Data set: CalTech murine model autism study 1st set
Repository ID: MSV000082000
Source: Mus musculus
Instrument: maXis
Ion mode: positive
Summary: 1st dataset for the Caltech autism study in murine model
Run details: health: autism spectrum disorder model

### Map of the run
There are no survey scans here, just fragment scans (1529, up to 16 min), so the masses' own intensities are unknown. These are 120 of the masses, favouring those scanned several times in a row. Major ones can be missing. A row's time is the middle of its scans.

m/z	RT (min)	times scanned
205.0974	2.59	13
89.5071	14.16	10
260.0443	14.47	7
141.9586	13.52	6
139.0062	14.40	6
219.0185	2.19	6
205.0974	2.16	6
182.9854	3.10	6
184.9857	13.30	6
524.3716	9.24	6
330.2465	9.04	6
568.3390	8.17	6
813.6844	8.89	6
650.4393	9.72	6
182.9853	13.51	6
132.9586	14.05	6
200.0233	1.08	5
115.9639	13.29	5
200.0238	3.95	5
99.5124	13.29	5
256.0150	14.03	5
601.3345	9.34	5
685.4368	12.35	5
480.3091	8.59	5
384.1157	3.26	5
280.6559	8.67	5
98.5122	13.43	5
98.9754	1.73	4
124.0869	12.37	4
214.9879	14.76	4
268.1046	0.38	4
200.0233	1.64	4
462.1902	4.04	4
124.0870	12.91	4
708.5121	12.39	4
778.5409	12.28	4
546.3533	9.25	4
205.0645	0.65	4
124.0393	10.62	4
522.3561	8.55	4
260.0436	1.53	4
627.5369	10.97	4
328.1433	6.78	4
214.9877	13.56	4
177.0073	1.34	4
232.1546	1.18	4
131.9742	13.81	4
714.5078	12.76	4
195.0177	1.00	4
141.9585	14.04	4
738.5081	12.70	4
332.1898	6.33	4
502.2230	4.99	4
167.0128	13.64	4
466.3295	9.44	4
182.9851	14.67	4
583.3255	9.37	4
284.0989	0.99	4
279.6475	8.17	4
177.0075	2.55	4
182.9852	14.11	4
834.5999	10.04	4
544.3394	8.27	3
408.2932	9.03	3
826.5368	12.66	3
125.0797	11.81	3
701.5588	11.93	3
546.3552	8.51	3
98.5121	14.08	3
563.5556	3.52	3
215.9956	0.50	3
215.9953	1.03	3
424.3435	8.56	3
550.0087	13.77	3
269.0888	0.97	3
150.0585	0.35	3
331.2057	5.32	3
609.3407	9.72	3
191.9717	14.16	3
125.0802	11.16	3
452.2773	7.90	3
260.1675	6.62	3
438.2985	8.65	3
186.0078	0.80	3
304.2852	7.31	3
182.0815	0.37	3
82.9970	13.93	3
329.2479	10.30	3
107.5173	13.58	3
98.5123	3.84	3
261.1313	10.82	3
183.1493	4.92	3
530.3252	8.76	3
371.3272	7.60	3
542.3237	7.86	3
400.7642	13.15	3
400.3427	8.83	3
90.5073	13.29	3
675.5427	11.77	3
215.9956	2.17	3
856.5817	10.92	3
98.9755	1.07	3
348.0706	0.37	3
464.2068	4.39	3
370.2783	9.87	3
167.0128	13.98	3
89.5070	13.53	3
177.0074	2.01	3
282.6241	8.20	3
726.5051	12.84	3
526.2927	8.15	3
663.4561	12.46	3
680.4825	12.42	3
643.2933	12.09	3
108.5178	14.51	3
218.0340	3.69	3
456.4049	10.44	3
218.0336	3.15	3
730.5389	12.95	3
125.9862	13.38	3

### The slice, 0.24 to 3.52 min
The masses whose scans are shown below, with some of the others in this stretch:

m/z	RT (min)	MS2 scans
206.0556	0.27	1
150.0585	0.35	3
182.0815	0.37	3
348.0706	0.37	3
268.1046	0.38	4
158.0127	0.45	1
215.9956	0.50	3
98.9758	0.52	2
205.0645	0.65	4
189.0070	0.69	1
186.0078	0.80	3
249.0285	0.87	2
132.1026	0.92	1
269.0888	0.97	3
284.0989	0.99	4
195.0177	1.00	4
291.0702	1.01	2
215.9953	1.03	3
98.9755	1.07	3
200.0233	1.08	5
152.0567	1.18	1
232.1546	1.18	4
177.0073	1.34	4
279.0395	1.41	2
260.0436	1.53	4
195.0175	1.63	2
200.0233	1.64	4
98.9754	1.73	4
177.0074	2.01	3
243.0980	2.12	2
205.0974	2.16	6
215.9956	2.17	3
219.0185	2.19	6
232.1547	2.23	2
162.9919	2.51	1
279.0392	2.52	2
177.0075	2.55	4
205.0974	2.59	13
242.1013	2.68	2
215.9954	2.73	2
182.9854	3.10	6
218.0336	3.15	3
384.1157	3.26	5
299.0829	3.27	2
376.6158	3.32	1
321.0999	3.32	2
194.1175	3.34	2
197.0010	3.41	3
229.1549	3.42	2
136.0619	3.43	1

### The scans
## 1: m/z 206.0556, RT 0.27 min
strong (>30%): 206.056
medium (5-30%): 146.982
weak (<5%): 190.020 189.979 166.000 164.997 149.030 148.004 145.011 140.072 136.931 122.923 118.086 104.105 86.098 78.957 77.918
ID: Likely Phosphocholine, C[N+](C)(C)CCOP(=O)([O-])O (C5H14NO4P, [M+Na]+). Estimated probability 0.84.
Structure candidates for C5H14NO4P [M+Na]+, most likely first: Phosphocholine, C[N+](C)(C)CCOP(=O)([O-])O, p=0.84; other, p=0.16
Fragment ions: 78.957 = O3P+; 146.982 = C2H5NaO4P+ loss of C3H9N; 206.056 = C5H14NNaO4P+ (precursor)

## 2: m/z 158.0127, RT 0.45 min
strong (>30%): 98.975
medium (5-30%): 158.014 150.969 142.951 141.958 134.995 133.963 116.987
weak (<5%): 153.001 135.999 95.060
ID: Reads as calcium adduct ion (CaC4H8NO3+). Estimated probability 0.83.

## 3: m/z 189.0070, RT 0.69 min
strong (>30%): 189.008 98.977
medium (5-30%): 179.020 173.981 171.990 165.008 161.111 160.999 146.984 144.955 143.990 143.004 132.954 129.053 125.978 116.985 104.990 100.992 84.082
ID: Best ion formula, uncertain: C6H6ClN2O3+. A better scan would help confirm this. Some main peaks are unassigned, so the spectrum may be mixed.

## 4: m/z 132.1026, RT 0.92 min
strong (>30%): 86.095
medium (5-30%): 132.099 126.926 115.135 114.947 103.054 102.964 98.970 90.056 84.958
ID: The ion is C6H14NO2+. A better scan would help confirm this.

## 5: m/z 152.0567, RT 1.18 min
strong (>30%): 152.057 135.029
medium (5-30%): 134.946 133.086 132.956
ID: The ion is C5H6N5O+.

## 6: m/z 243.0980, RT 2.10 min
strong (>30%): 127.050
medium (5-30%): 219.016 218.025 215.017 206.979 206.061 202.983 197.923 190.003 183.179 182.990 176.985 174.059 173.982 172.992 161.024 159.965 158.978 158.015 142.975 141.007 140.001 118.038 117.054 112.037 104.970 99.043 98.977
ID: Likely formula C10H14N2O5 ([M+H]+, ion C10H15N2O5+).

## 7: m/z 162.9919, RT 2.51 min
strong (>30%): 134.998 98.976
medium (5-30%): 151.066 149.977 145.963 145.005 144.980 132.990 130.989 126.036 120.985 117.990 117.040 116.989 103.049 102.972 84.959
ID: Reads as inorganic or metal-containing ion. Estimated probability 0.80.

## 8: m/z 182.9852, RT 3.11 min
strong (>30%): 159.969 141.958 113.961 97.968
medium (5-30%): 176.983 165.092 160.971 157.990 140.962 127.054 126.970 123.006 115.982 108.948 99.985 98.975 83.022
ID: Reads as inorganic or metal-containing ion. Estimated probability 0.80.

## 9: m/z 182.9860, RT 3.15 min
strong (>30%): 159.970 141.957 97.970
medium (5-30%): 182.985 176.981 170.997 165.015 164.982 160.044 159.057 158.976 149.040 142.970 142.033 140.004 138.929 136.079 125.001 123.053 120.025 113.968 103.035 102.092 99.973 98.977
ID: Reads as inorganic or metal-containing ion. A better scan would help confirm this. Estimated probability 0.77.

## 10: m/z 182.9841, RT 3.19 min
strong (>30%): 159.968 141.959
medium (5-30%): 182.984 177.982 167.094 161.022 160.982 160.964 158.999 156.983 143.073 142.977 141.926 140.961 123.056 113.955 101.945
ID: Reads as inorganic or metal-containing ion. A better scan would help confirm this. Estimated probability 0.75.

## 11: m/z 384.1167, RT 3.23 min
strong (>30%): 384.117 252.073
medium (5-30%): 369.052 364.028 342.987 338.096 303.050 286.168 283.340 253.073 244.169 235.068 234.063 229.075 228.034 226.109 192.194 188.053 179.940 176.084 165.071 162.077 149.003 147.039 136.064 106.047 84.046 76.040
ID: [M+H]+ of C14H17N5O8; best candidate, uncertain: S-N6-succinyladenosine, O=C(O)CC(Nc1ncnc2c1ncn2C1OC(CO)C(O)C1O)C(=O)O. Estimated probability 0.51. Likely class: Purine nucleosides.
Structure candidates for C14H17N5O8 [M+H]+, most likely first: S-N6-succinyladenosine, O=C(O)CC(Nc1ncnc2c1ncn2C1OC(CO)C(O)C1O)C(=O)O, p=0.51; other, p=0.49
Fragment ions: 76.040 = C2H6NO2+; 136.064 = C7H8N2O+•; 147.039 = C4H7N2O4+; 176.084 = C11H12O2+•; 188.053 = C5H8N4O4+•; 234.063 = C9H8N5O3+; 235.068 = C6H11N4O6+; 252.073 = C9H10N5O4+; 253.073 = C13H9N4O2+; 384.117 = C14H18N5O8+ (precursor)

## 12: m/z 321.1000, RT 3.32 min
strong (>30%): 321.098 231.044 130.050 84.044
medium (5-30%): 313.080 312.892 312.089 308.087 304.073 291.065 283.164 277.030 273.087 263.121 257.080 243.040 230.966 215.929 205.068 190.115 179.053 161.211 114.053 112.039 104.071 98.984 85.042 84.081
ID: Mass differences fit NH3 to 304.073.

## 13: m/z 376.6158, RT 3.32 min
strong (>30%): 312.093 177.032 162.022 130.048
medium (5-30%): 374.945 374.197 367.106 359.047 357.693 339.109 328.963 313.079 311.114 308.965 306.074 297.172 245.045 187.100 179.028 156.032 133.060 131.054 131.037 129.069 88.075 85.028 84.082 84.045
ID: Unknown.

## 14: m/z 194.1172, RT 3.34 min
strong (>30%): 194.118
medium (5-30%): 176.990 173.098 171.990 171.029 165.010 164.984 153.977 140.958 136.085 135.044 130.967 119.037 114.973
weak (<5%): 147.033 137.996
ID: Likely formula C11H15NO2 ([M+H]+, ion C11H16NO2+).

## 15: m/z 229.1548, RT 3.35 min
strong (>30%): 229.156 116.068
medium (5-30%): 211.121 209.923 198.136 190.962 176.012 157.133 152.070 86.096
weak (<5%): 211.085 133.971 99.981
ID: The ion is C11H21N2O3+. A better scan would help confirm this.

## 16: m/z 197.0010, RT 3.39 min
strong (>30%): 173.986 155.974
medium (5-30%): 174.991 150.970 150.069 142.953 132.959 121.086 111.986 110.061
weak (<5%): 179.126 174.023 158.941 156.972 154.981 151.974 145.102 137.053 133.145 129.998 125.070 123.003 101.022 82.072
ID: Reads as inorganic or metal-containing ion. Estimated probability 0.80.

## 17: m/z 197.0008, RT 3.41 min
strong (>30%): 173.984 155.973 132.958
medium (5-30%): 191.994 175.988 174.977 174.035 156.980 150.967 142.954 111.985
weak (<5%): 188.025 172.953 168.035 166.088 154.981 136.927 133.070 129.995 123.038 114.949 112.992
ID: Reads as inorganic or metal-containing ion. Estimated probability 0.80.

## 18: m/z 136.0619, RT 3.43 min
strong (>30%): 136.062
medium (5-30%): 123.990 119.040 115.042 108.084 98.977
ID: Best ion formula, uncertain: C5H6N5+.

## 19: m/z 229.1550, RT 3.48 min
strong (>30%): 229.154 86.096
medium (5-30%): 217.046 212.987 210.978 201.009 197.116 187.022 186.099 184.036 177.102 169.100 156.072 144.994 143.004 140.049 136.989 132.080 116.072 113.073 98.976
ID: The ion is C11H21N2O3+. A better scan would help confirm this.

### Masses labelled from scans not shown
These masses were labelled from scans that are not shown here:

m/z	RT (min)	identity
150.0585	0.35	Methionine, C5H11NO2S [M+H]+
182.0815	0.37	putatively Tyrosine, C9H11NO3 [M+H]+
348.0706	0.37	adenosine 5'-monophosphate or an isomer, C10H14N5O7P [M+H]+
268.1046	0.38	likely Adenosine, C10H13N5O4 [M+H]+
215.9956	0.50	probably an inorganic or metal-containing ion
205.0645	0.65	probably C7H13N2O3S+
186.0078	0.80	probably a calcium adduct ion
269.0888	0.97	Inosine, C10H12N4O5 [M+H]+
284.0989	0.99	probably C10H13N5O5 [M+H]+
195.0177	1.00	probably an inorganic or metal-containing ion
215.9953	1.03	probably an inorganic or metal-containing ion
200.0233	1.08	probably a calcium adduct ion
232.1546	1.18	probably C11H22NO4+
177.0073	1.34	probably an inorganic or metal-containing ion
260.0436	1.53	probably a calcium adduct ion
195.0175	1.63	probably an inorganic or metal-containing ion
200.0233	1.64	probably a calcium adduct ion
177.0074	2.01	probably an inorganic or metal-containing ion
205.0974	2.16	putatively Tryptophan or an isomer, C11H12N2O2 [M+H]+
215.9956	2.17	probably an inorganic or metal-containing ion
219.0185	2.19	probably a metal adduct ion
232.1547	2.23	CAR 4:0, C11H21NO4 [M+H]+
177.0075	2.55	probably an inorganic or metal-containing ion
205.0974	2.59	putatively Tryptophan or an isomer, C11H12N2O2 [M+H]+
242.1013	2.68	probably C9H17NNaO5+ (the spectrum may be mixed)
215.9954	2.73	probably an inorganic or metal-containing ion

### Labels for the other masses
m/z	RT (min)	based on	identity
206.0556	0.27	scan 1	likely Phosphocholine, C5H14NO4P [M+Na]+
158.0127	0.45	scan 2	probably a calcium adduct ion
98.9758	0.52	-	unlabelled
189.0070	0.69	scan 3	tentatively C6H6ClN2O3+ (the spectrum may be mixed)
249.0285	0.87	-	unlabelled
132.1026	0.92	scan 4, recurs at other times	probably C6H14NO2+ (perhaps background, or a peak's tail)
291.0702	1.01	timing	probably [M+Na]+ of the molecule that gives 269.0888 (Inosine)
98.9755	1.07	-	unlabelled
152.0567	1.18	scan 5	probably C5H6N5O+
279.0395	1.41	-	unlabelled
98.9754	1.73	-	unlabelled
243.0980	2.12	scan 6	probably C10H14N2O5 [M+H]+
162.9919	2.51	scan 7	probably an inorganic or metal-containing ion
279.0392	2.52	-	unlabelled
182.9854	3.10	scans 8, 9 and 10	probably an inorganic or metal-containing ion
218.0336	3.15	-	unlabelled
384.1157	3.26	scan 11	tentatively S-N6-succinyladenosine, C14H17N5O8 [M+H]+
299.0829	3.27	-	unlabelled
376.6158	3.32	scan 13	unlabelled
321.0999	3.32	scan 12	unlabelled
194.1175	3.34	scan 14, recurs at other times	probably C11H15NO2 [M+H]+ (perhaps background, or a peak's tail)
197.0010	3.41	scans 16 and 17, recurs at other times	probably an inorganic or metal-containing ion (perhaps background, or a peak's tail)
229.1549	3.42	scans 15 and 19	probably C11H21N2O3+
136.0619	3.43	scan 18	tentatively C5H6N5+

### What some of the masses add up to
- At 0.97 min, 2 masses probably come from one molecule, Inosine (C10H12N4O5): 269.0888 [M+H]+ and 291.0702 [M+Na]+.